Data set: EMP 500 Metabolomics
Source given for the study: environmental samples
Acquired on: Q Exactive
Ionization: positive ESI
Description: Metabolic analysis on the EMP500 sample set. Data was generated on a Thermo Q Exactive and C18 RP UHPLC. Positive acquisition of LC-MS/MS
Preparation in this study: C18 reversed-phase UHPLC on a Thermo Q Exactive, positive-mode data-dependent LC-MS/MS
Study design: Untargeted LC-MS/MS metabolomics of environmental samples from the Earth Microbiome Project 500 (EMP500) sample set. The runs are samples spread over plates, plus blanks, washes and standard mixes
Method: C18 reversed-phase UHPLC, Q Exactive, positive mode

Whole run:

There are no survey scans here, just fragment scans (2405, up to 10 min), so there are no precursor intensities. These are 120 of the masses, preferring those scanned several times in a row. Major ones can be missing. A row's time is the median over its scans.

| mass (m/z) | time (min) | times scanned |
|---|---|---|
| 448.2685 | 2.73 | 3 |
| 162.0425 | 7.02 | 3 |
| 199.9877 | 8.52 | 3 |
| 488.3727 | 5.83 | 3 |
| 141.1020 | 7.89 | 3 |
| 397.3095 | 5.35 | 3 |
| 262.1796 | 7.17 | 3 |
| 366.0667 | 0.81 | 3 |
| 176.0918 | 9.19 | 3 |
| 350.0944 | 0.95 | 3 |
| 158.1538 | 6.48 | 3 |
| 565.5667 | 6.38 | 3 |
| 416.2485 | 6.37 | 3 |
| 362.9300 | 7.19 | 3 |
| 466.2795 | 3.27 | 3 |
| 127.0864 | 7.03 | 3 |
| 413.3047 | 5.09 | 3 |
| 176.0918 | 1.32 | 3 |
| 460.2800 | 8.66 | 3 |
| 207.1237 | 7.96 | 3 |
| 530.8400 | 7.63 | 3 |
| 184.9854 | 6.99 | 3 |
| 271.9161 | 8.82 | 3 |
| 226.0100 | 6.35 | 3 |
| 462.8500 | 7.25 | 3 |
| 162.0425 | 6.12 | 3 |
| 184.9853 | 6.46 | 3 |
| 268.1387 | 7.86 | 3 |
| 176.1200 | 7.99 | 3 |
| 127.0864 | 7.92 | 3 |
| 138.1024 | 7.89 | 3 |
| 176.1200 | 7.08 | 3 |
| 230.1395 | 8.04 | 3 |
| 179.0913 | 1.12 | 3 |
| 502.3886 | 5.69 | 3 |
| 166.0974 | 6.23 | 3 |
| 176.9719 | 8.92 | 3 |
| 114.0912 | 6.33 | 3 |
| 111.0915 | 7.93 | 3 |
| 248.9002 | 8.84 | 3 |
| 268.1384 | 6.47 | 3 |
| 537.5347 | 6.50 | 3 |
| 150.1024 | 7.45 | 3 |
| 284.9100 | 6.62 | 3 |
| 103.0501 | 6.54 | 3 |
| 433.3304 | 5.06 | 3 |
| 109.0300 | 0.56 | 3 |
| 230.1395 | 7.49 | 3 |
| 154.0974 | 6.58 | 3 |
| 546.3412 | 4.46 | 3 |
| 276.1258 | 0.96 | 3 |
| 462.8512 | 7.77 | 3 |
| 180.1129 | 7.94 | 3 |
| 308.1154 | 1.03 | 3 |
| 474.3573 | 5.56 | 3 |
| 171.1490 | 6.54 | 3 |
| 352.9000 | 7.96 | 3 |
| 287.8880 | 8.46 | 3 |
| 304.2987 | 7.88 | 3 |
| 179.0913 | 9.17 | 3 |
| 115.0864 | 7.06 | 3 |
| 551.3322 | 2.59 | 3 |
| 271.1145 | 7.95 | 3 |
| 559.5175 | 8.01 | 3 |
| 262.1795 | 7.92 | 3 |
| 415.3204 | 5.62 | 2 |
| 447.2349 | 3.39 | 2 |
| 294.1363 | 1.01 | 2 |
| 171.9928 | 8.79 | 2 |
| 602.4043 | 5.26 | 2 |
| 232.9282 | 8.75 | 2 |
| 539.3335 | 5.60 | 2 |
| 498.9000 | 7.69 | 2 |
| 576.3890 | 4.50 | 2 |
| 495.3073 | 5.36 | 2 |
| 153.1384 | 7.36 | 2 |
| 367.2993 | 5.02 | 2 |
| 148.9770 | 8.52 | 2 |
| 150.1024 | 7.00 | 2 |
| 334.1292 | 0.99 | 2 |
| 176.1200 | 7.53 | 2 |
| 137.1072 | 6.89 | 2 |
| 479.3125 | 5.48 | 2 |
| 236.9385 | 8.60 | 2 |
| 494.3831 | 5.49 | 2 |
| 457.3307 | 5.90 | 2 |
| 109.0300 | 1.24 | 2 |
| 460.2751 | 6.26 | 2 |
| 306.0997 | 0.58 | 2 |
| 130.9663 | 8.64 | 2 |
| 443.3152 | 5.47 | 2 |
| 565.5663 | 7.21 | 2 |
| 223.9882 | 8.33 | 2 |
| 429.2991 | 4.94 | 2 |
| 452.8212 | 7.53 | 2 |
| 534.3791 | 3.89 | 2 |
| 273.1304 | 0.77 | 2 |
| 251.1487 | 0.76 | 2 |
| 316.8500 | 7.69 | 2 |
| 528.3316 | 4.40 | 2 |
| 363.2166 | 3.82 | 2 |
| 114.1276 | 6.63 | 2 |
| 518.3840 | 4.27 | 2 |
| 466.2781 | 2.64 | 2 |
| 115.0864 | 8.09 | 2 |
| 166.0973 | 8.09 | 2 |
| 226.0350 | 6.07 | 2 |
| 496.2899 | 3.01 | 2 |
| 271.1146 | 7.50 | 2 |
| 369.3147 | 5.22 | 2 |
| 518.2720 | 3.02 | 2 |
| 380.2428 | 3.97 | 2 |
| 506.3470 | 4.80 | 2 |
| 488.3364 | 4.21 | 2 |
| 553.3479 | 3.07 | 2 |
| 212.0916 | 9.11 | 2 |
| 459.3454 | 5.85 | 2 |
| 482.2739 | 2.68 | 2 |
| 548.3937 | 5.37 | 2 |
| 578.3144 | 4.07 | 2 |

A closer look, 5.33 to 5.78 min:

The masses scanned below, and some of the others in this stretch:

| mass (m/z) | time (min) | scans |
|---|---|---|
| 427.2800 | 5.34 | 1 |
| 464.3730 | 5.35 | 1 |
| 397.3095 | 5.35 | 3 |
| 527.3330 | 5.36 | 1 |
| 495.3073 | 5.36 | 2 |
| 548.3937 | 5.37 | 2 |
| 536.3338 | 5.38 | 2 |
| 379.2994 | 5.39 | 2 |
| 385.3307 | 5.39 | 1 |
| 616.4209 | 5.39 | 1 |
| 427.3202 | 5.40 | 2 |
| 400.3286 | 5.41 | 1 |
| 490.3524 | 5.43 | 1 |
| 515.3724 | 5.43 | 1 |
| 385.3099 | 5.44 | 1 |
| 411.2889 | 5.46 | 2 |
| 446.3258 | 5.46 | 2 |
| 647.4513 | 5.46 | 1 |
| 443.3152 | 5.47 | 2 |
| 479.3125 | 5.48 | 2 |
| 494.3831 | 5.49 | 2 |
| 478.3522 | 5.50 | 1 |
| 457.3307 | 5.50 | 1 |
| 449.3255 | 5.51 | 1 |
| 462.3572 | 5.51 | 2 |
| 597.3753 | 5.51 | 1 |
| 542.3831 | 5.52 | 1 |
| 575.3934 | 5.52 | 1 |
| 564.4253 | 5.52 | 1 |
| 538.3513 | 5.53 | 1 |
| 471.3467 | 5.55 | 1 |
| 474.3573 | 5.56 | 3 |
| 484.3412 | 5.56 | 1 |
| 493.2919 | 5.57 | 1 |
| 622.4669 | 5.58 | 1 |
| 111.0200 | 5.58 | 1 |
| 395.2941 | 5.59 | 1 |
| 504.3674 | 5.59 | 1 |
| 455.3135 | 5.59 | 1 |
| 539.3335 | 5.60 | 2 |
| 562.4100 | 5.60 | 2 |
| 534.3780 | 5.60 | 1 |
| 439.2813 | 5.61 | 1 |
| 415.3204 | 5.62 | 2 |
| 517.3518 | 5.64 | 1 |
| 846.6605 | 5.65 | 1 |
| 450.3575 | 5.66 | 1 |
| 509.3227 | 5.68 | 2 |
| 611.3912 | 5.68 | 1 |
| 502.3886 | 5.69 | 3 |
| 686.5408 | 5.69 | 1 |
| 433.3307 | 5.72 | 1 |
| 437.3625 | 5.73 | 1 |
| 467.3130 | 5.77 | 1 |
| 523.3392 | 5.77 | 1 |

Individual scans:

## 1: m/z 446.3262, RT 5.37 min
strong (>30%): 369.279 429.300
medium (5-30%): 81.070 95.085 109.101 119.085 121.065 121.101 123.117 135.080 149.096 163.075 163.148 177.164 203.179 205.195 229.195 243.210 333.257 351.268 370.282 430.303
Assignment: Ion formula C27H44NO4+; adduct and structure open. Estimated probability 1.00.
Annotated peaks:
  429.300 = C27H41O4+ loss of NH3
  369.279 = C25H37O2+ loss of C2H7NO2
  351.268 = C25H35O+
  333.257 = C25H33+
  243.210 = C18H27+
  229.195 = C17H25+
  205.195 = C15H25+
  203.179 = C15H23+
  177.164 = C13H21+
  163.148 = C12H19+
  163.075 = C10H11O2+
  149.096 = C10H13O+
  135.080 = C9H11O+
  123.117 = C9H15+
  121.101 = C9H13+
  121.065 = C8H9O+
  119.085 = C9H11+
  109.101 = C8H13+
  95.085 = C7H11+
  81.070 = C6H9+

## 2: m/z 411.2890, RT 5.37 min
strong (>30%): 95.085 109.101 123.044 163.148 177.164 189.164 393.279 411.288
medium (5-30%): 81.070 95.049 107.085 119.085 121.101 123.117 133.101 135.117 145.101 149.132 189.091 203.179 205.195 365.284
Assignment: Ion formula C27H39O3+; adduct and structure open. Estimated probability 1.00.
Annotated peaks:
  411.288 = precursor
  393.279 = C27H37O2+ loss of H2O
  365.284 = C26H37O+ loss of CH2O2
  205.195 = C15H25+
  203.179 = C15H23+
  189.164 = C14H21+
  189.091 = C12H13O2+
  177.164 = C13H21+
  163.148 = C12H19+
  149.132 = C11H17+
  145.101 = C11H13+
  135.117 = C10H15+
  133.101 = C10H13+
  123.117 = C9H15+
  123.044 = C7H7O2+
  121.101 = C9H13+
  119.085 = C9H11+
  109.101 = C8H13+
  107.085 = C8H11+
  95.085 = C7H11+
  95.049 = C6H7O+
  81.070 = C6H9+

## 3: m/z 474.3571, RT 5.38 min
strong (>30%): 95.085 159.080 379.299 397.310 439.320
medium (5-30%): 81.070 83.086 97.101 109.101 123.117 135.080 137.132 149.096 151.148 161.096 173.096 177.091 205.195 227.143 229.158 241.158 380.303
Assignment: Tentatively CCC1(C)CCCC2(C)C1CCC1(C)C2CC(OC(C)=O)C23CC(O)C2C(C(C)=O)=CCC13 or a related isomer (C29H44O4, [M+NH4]+). Estimated probability 0.50.
Annotated peaks:
  439.320 = C29H43O3+ loss of H2O + NH3
  397.310 = C27H41O2+ loss of C2H7NO2
  379.299 = C27H39O+
  241.158 = C17H21O+
  229.158 = C16H21O+
  227.143 = C16H19O+
  205.195 = C15H25+
  177.091 = C11H13O2+
  173.096 = C12H13O+
  161.096 = C11H13O+
  159.080 = C11H11O+
  151.148 = C11H19+
  149.096 = C10H13O+
  137.132 = C10H17+
  135.080 = C9H11O+
  123.117 = C9H15+
  109.101 = C8H13+
  97.101 = C7H13+
  95.085 = C7H11+
  83.086 = C6H11+
  81.070 = C6H9+
Ranked candidates for C29H44O4 [M+NH4]+:
  CCC1(C)CCCC2(C)C1CCC1(C)C2CC(OC(C)=O)C23CC(O)C2C(C(C)=O)=CCC13 (35%)
  other (65%)

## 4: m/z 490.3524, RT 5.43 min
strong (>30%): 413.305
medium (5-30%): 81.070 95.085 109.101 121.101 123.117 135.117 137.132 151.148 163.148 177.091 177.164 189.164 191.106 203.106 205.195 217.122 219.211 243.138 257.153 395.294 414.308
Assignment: C29H48NO5+; most likely C29H44O5 as [M+NH4]+. No structure assigned. Estimated probability 0.99. Class: Prenol lipids.
Annotated peaks:
  413.305 = C27H41O3+ loss of C2H7NO2
  395.294 = C27H39O2+
  257.153 = C17H21O2+
  243.138 = C16H19O2+
  219.211 = C16H27+
  217.122 = C14H17O2+
  205.195 = C15H25+
  203.106 = C13H15O2+
  191.106 = C12H15O2+
  189.164 = C14H21+
  177.164 = C13H21+
  177.091 = C11H13O2+
  163.148 = C12H19+
  151.148 = C11H19+
  137.132 = C10H17+
  135.117 = C10H15+
  123.117 = C9H15+
  121.101 = C9H13+
  109.101 = C8H13+
  95.085 = C7H11+
  81.070 = C6H9+

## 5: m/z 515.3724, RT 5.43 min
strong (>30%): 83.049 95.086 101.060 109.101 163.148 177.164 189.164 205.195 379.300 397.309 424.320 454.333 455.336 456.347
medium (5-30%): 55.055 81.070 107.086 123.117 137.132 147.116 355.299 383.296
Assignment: Best ion formula, uncertain: C32H51O5+. Estimated probability 0.83.
Annotated peaks:
  424.320 = C25H44O5+•
  397.309 = C27H41O2+
  383.296 = C26H39O2+
  379.300 = C27H39O+
  355.299 = C25H39O+
  205.195 = C15H25+
  189.164 = C14H21+
  177.164 = C13H21+
  163.148 = C12H19+
  147.116 = C11H15+
  137.132 = C10H17+
  123.117 = C9H15+
  109.101 = C8H13+
  107.086 = C8H11+
  101.060 = C5H9O2+
  95.086 = C7H11+
  83.049 = C5H7O+
  81.070 = C6H9+
  55.055 = C4H7+

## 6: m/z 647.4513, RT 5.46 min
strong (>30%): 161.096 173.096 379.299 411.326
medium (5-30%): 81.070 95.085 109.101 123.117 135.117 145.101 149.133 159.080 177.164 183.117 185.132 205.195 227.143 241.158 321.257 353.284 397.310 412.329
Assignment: Tentative formulas, best first: C38H63O8+, score 0.82. The first would be C38H62O8 as [M+H]+. Under C38H63O8+: assigned ions: 411.326 C28H43O2+, 397.310 C27H41O2+, 379.299 C27H39O+, 353.284 C25H37O+, 321.257 C24H33+, 241.158 C17H21O+, 227.143 C16H19O+, 205.195 C15H25+, 185.132 C14H17+, 183.117 C14H15+, 177.164 C13H21+, 173.096 C12H13O+, 161.096 C11H13O+, 159.080 C11H11O+, 149.133 C11H17+, 145.101 C11H13+, 135.117 C10H15+, 123.117 C9H15+, 109.101 C8H13+, 95.085 C7H11+, 81.070 C6H9+. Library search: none.

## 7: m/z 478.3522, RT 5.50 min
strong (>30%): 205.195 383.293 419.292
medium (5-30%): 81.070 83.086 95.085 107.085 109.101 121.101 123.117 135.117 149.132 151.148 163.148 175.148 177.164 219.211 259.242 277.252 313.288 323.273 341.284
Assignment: C28H48NO5+; most likely C28H44O5 as [M+NH4]+. No structure assigned. Estimated probability 0.99.
Annotated peaks:
  383.293 = C26H39O2+
  341.284 = C24H37O+
  313.288 = C23H37+
  277.252 = C19H33O+
  259.242 = C19H31+
  219.211 = C16H27+
  205.195 = C15H25+
  177.164 = C13H21+
  175.148 = C13H19+
  163.148 = C12H19+
  151.148 = C11H19+
  149.132 = C11H17+
  135.117 = C10H15+
  123.117 = C9H15+
  121.101 = C9H13+
  109.101 = C8H13+
  107.085 = C8H11+
  95.085 = C7H11+
  83.086 = C6H11+
  81.070 = C6H9+

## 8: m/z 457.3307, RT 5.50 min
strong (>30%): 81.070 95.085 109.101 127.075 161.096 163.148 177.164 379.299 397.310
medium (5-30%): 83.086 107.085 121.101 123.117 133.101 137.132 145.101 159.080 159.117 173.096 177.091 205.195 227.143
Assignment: Appears at about the same time as scan 3, and the two masses fit one molecule, C29H44O4, as [M+NH4]+ there and [M+H]+ here. So this ion is probably C29H45O4+.
Annotated peaks:
  397.310 = C27H41O2+ loss of C2H4O2
  379.299 = C27H39O+ loss of C2H6O3
  227.143 = C16H19O+
  205.195 = C15H25+
  177.164 = C13H21+
  177.091 = C11H13O2+
  173.096 = C12H13O+
  163.148 = C12H19+
  161.096 = C11H13O+
  159.117 = C12H15+
  159.080 = C11H11O+
  145.101 = C11H13+
  137.132 = C10H17+
  133.101 = C10H13+
  127.075 = C7H11O2+
  123.117 = C9H15+
  121.101 = C9H13+
  109.101 = C8H13+
  107.085 = C8H11+
  95.085 = C7H11+
  83.086 = C6H11+
  81.070 = C6H9+
Ranked candidates for C29H44O4 [M+H]+:
  CCC1(C)CCCC2(C)C1CCC1(C)C2CC(OC(C)=O)C23CC(O)C2C(C(C)=O)=CCC13 (10%)
  other (90%)

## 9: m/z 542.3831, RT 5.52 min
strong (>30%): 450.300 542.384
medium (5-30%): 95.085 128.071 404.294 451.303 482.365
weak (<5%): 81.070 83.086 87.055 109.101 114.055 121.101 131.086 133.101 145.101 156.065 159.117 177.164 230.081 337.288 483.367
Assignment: Ion formula C33H52NO5+; adduct and structure open. This ion alone may not settle the call.

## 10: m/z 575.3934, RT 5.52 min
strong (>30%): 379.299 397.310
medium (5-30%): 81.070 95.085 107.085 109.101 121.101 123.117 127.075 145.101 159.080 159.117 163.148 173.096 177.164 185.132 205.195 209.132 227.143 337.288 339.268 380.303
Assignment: C34H55O7+; most likely C34H54O7 as [M+H]+. No structure assigned. Estimated probability 0.85.
Annotated peaks:
  397.310 = C27H41O2+
  379.299 = C27H39O+
  339.268 = C24H35O+
  337.288 = C25H37+
  227.143 = C16H19O+
  209.132 = C16H17+
  205.195 = C15H25+
  185.132 = C14H17+
  177.164 = C13H21+
  173.096 = C12H13O+
  163.148 = C12H19+
  159.117 = C12H15+
  159.080 = C11H11O+
  145.101 = C11H13+
  127.075 = C7H11O2+
  123.117 = C9H15+
  121.101 = C9H13+
  109.101 = C8H13+
  107.085 = C8H11+
  95.085 = C7H11+
  81.070 = C6H9+

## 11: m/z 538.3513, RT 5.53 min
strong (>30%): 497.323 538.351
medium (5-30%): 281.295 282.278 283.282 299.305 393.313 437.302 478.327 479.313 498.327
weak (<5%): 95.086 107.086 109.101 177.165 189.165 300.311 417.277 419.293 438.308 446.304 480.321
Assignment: Best ion formula, uncertain: C26H53NO8P+. The call may need more than this one scan. Estimated probability 0.52.
Annotated peaks:
  538.351 = precursor
  497.323 = C24H50O8P+ loss of C2H3N
  479.313 = C24H48O7P+ loss of C2H5NO
  478.327 = C24H49NO6P+ loss of C2H4O2
  446.304 = C23H45NO5P+ loss of C3H8O3
  437.302 = C22H46O6P+
  393.313 = C21H46O4P+
  282.278 = C18H36NO+
  109.101 = C8H13+

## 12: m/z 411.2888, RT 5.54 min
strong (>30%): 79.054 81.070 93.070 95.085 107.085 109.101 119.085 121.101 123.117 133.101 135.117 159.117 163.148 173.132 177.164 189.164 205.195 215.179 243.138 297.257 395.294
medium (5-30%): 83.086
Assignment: Best ion formula, uncertain: C27H39O3+. Estimated probability 0.87.
Annotated peaks:
  297.257 = C22H33+
  243.138 = C16H19O2+
  215.179 = C16H23+
  205.195 = C15H25+
  189.164 = C14H21+
  177.164 = C13H21+
  173.132 = C13H17+
  163.148 = C12H19+
  159.117 = C12H15+
  135.117 = C10H15+
  133.101 = C10H13+
  123.117 = C9H15+
  121.101 = C9H13+
  119.085 = C9H11+
  109.101 = C8H13+
  107.085 = C8H11+
  95.085 = C7H11+
  93.070 = C7H9+
  83.086 = C6H11+
  81.070 = C6H9+
  79.054 = C6H7+

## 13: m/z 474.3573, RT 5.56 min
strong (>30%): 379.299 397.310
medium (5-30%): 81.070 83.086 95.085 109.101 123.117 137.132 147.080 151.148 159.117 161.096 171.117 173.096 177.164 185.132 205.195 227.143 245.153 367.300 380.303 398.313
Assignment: C29H48NO4+; most likely C29H44O4 as [M+NH4]+. No structure assigned. Estimated probability 0.99.
Annotated peaks:
  397.310 = C27H41O2+ loss of C2H7NO2
  379.299 = C27H39O+
  367.300 = C26H39O+
  245.153 = C16H21O2+
  227.143 = C16H19O+
  205.195 = C15H25+
  185.132 = C14H17+
  177.164 = C13H21+
  173.096 = C12H13O+
  171.117 = C13H15+
  161.096 = C11H13O+
  159.117 = C12H15+
  151.148 = C11H19+
  147.080 = C10H11O+
  137.132 = C10H17+
  123.117 = C9H15+
  109.101 = C8H13+
  95.085 = C7H11+
  83.086 = C6H11+
  81.070 = C6H9+
Ranked candidates for C29H44O4 [M+NH4]+:
  CCC1(C)CCCC2(C)C1CCC1(C)C2CC(OC(C)=O)C23CC(O)C2C(C(C)=O)=CCC13 (11%)
  other (89%)

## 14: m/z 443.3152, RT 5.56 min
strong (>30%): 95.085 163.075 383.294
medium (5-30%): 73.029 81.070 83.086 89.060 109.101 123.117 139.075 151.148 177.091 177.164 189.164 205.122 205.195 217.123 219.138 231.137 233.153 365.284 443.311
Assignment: Appears at about the same time as scan 7, and the two masses fit one molecule, C28H44O5, as [M+NH4]+ there and [M+H-H2O]+ here. That would make the ion C28H43O4+.
Annotated peaks:
  443.311 = precursor
  383.294 = C26H39O2+ loss of C2H4O2
  365.284 = C26H37O+ loss of C2H6O3
  233.153 = C15H21O2+
  231.137 = C15H19O2+
  219.138 = C14H19O2+
  217.123 = C14H17O2+
  205.195 = C15H25+
  205.122 = C13H17O2+
  189.164 = C14H21+
  177.164 = C13H21+
  177.091 = C11H13O2+
  163.075 = C10H11O2+
  151.148 = C11H19+
  139.075 = C8H11O2+
  123.117 = C9H15+
  109.101 = C8H13+
  95.085 = C7H11+
  83.086 = C6H11+
  81.070 = C6H9+
  73.029 = C3H5O2+

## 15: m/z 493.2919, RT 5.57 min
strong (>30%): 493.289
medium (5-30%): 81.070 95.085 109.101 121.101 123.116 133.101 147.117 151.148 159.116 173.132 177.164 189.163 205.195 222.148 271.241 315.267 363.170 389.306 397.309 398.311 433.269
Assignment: Best ion formula, uncertain: C29H42NaO5+. Estimated probability 0.65.
Annotated peaks:
  493.289 = precursor
  433.269 = C27H38NaO3+ loss of C2H4O2
  389.306 = C25H41O3+
  271.241 = C20H31+
  205.195 = C15H25+
  189.163 = C14H21+
  177.164 = C13H21+
  173.132 = C13H17+
  159.116 = C12H15+
  151.148 = C11H19+
  147.117 = C11H15+
  133.101 = C10H13+
  123.116 = C9H15+
  121.101 = C9H13+
  109.101 = C8H13+
  95.085 = C7H11+
  81.070 = C6H9+

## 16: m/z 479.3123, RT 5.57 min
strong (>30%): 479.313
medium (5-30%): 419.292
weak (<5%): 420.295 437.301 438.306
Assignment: Comes out with scan 3, and the two masses fit one molecule, C29H44O4, as [M+NH4]+ there and [M+Na]+ here. That would make the ion C29H44NaO4+.
Annotated peaks:
  479.313 = precursor
  437.301 = C27H42NaO3+ loss of C2H2O
  419.292 = C27H40NaO2+ loss of C2H4O2
Ranked candidates for C29H44O4 [M+Na]+:
  CC(=O)OC1CCC2(C)C(=CCC3C2CCC2(C)C3CC(=O)C2C(C)C(=O)CCC(C)C)C1 (5%)
  Diosgenin acetate, CC(=O)OC1CCC2(C)C(=CCC3C2CCC2(C)C3CC3OC4(CCC(C)CO4)C(C)C32)C1 (4%)
  CC(=O)OC1CC2C(CCC3=CC(=O)CCC32C)C2CCC(C(C)CCC(=O)C(C)C)C12C (3%)
  other (88%)

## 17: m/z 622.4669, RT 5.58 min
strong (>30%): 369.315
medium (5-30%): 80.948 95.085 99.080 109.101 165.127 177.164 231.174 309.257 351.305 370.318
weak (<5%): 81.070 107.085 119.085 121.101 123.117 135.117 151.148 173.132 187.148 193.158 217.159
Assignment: C36H64NO7+; most likely C36H60O7 as [M+NH4]+. No structure assigned. Estimated probability 0.85.
Annotated peaks:
  369.315 = C26H41O+
  309.257 = C23H33+
  231.174 = C16H23O+
  217.159 = C15H21O+
  193.158 = C13H21O+
  177.164 = C13H21+
  173.132 = C13H17+
  165.127 = C11H17O+
  121.101 = C9H13+
  109.101 = C8H13+
  107.085 = C8H11+
  99.080 = C6H11O+
  95.085 = C7H11+

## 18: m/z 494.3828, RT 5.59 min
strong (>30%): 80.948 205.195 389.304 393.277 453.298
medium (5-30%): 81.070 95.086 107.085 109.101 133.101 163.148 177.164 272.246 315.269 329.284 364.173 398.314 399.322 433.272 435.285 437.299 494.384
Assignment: Best ion formula, uncertain: C29H52NO5+.

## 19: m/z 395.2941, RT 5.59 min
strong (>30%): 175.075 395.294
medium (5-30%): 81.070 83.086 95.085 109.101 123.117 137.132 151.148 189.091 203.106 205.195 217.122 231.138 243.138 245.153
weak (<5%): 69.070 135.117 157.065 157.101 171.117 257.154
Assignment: Ion formula C27H39O2+; adduct and structure open. Possibly formed in the source. Estimated probability 0.99.
Annotated peaks:
  395.294 = precursor
  257.154 = C17H21O2+
  245.153 = C16H21O2+
  243.138 = C16H19O2+
  231.138 = C15H19O2+
  217.122 = C14H17O2+
  205.195 = C15H25+
  203.106 = C13H15O2+
  189.091 = C12H13O2+
  175.075 = C11H11O2+
  171.117 = C13H15+
  157.101 = C12H13+
  157.065 = C11H9O+
  151.148 = C11H19+
  137.132 = C10H17+
  135.117 = C10H15+
  123.117 = C9H15+
  109.101 = C8H13+
  95.085 = C7H11+
  83.086 = C6H11+
  81.070 = C6H9+
  69.070 = C5H9+

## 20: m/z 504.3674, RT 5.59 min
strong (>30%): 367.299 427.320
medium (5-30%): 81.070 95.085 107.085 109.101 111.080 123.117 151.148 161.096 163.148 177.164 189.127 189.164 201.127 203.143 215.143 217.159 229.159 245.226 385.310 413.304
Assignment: C30H50NO5+; most likely C30H46O5 as [M+NH4]+. No structure assigned. Estimated probability 0.99.
Annotated peaks:
  427.320 = C28H43O3+ loss of C2H7NO2
  413.304 = C27H41O3+ loss of C3H9NO2
  385.310 = C26H41O2+
  367.299 = C26H39O+
  245.226 = C18H29+
  229.159 = C16H21O+
  217.159 = C15H21O+
  215.143 = C15H19O+
  203.143 = C14H19O+
  201.127 = C14H17O+
  189.164 = C14H21+
  189.127 = C13H17O+
  177.164 = C13H21+
  163.148 = C12H19+
  161.096 = C11H13O+
  151.148 = C11H19+
  123.117 = C9H15+
  111.080 = C7H11O+
  109.101 = C8H13+
  107.085 = C8H11+
  95.085 = C7H11+
  81.070 = C6H9+

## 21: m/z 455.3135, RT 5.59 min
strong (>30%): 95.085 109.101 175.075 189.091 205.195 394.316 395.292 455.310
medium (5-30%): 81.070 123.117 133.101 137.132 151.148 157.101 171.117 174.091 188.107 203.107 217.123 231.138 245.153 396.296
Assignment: Losses from the precursor: C2H4O2 to 395.292. Low-mass fragments fit 171.117 C13H15+, 157.101 C12H13+, 151.148 C11H19+, 137.132 C10H17+, 133.101 C10H13+, 123.117 C9H15+, 109.101 C8H13+, 95.085 C7H11+, 81.070 C6H9+. No formula scored well. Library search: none.

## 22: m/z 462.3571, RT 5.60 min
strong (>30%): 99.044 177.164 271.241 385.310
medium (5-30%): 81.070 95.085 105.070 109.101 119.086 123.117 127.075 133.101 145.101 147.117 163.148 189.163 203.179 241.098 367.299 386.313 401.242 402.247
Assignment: C28H48NO4+; most likely C28H44O4 as [M+NH4]+. No structure assigned. Estimated probability 0.84.
Annotated peaks:
  385.310 = C26H41O2+ loss of C2H7NO2
  367.299 = C26H39O+
  271.241 = C20H31+
  203.179 = C15H23+
  189.163 = C14H21+
  177.164 = C13H21+
  163.148 = C12H19+
  147.117 = C11H15+
  145.101 = C11H13+
  133.101 = C10H13+
  127.075 = C7H11O2+
  123.117 = C9H15+
  119.086 = C9H11+
  109.101 = C8H13+
  105.070 = C8H9+
  99.044 = C5H7O2+
  95.085 = C7H11+
  81.070 = C6H9+

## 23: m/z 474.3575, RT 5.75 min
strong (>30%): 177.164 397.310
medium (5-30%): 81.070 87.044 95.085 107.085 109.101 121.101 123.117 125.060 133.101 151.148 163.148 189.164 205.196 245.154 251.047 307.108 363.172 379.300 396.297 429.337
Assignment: Best ion formula, uncertain: C29H48NO4+. Estimated probability 0.83.
Annotated peaks:
  429.337 = C28H45O3+ loss of CH3NO
  397.310 = C27H41O2+ loss of C2H7NO2
  379.300 = C27H39O+
  245.154 = C16H21O2+
  205.196 = C15H25+
  189.164 = C14H21+
  177.164 = C13H21+
  163.148 = C12H19+
  151.148 = C11H19+
  133.101 = C10H13+
  125.060 = C7H9O2+
  123.117 = C9H15+
  121.101 = C9H13+
  109.101 = C8H13+
  107.085 = C8H11+
  95.085 = C7H11+
  87.044 = C4H7O2+
  81.070 = C6H9+

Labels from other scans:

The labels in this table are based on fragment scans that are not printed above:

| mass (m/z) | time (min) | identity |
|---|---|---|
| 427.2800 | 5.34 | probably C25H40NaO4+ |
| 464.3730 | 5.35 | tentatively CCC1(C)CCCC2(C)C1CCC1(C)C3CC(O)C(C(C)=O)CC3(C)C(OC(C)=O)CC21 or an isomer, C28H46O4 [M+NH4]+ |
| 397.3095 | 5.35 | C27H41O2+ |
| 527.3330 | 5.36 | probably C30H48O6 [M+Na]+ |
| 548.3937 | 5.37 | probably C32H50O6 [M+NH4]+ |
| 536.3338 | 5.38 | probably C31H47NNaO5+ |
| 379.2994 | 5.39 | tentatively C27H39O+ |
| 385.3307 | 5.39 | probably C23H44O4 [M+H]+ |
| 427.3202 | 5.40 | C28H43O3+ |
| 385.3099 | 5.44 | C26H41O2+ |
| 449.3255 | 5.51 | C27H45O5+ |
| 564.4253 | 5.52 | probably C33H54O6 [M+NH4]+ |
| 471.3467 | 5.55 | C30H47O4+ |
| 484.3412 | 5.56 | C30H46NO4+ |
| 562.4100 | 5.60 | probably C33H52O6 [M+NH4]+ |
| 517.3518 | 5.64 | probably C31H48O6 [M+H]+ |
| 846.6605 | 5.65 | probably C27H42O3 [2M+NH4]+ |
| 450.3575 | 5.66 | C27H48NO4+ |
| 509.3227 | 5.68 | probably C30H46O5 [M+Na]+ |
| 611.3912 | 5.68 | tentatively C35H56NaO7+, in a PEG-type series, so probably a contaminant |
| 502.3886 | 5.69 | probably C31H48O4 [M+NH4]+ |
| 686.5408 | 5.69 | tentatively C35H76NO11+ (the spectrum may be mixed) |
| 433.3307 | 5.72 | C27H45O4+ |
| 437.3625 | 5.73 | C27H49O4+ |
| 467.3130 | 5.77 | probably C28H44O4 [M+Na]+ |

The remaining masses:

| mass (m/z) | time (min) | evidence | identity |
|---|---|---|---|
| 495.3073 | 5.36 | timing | probably [M+Na]+ of the molecule that gives 490.3524 (C29H44O5) |
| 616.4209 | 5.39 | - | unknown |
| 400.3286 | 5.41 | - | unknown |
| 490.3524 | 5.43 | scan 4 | probably C29H44O5 [M+NH4]+ |
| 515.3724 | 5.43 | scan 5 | tentatively C32H51O5+ |
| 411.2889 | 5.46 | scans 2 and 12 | C27H39O3+ |
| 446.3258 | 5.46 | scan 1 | C27H44NO4+ |
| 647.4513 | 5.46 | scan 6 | unknown |
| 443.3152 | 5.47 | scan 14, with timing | probably [M+H-H2O]+ of the molecule that gives 478.3522 (C28H44O5) |
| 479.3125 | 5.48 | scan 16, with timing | probably [M+Na]+ of the molecule that gives 474.3573 (C29H44O4) |
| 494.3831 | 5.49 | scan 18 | tentatively C29H52NO5+ |
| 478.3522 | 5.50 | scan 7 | probably C28H44O5 [M+NH4]+ |
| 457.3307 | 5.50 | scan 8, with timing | probably [M+H]+ of the molecule that gives 474.3573 (C29H44O4) |
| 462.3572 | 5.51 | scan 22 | probably C28H44O4 [M+NH4]+ |
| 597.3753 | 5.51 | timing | probably [M+Na]+ of the molecule that gives 575.3934 (C34H54O7) |
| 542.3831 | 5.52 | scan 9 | probably C33H52NO5+ |
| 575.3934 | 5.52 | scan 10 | probably C34H54O7 [M+H]+ |
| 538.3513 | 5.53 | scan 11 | tentatively C26H53NO8P+ |
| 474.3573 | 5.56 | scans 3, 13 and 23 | tentatively CCC1(C)CCCC2(C)C1CCC1(C)C2CC(OC(C)=O)C23CC(O)C2C(C(C)=O)=CCC13 or an isomer, C29H44O4 [M+NH4]+ |
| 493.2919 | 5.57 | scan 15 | tentatively C29H42NaO5+ |
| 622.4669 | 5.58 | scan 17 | probably C36H60O7 [M+NH4]+ |
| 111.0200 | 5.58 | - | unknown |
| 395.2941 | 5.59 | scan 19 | C27H39O2+ |
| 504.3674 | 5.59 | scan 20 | probably C30H46O5 [M+NH4]+ |
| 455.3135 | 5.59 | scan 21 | unknown |
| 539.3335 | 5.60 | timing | probably [M+Na]+ of the molecule that gives 517.3518 (C31H48O6) |
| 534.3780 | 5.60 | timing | probably [M+NH4]+ of the molecule that gives 517.3518 (C31H48O6) |
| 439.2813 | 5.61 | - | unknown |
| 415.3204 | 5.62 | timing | probably [M+H]+ of the molecule that gives 846.6605 (C27H42O3) |
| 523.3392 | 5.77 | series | probably a PEG-type polymer or detergent, one of a series with steps of C2H4O |

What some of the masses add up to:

- At 5.43 min, 2 masses probably come from one molecule, C29H44O5: 490.3524 [M+NH4]+ and 495.3073 [M+Na]+.
- At 5.50 min, 2 masses probably come from one molecule, C28H44O5: 478.3522 [M+NH4]+ and 443.3152 [M+H-H2O]+.
- At 5.52 min, 2 masses probably come from one molecule, C34H54O7: 575.3934 [M+H]+ and 597.3753 [M+Na]+.
- At 5.56 min, 3 masses probably come from one molecule, tentatively CCC1(C)CCCC2(C)C1CCC1(C)C2CC(OC(C)=O)C23CC(O)C2C(C(C)=O)=CCC13 or an isomer (C29H44O4): 474.3573 [M+NH4]+, 457.3307 [M+H]+ and 479.3125 [M+Na]+.
- At 5.64 min, 3 masses probably come from one molecule, C31H48O6: 517.3518 [M+H]+, 539.3335 [M+Na]+ and 534.3780 [M+NH4]+.
- At 5.65 min, 2 masses probably come from one molecule, C27H42O3: 846.6605 [2M+NH4]+ and 415.3204 [M+H]+.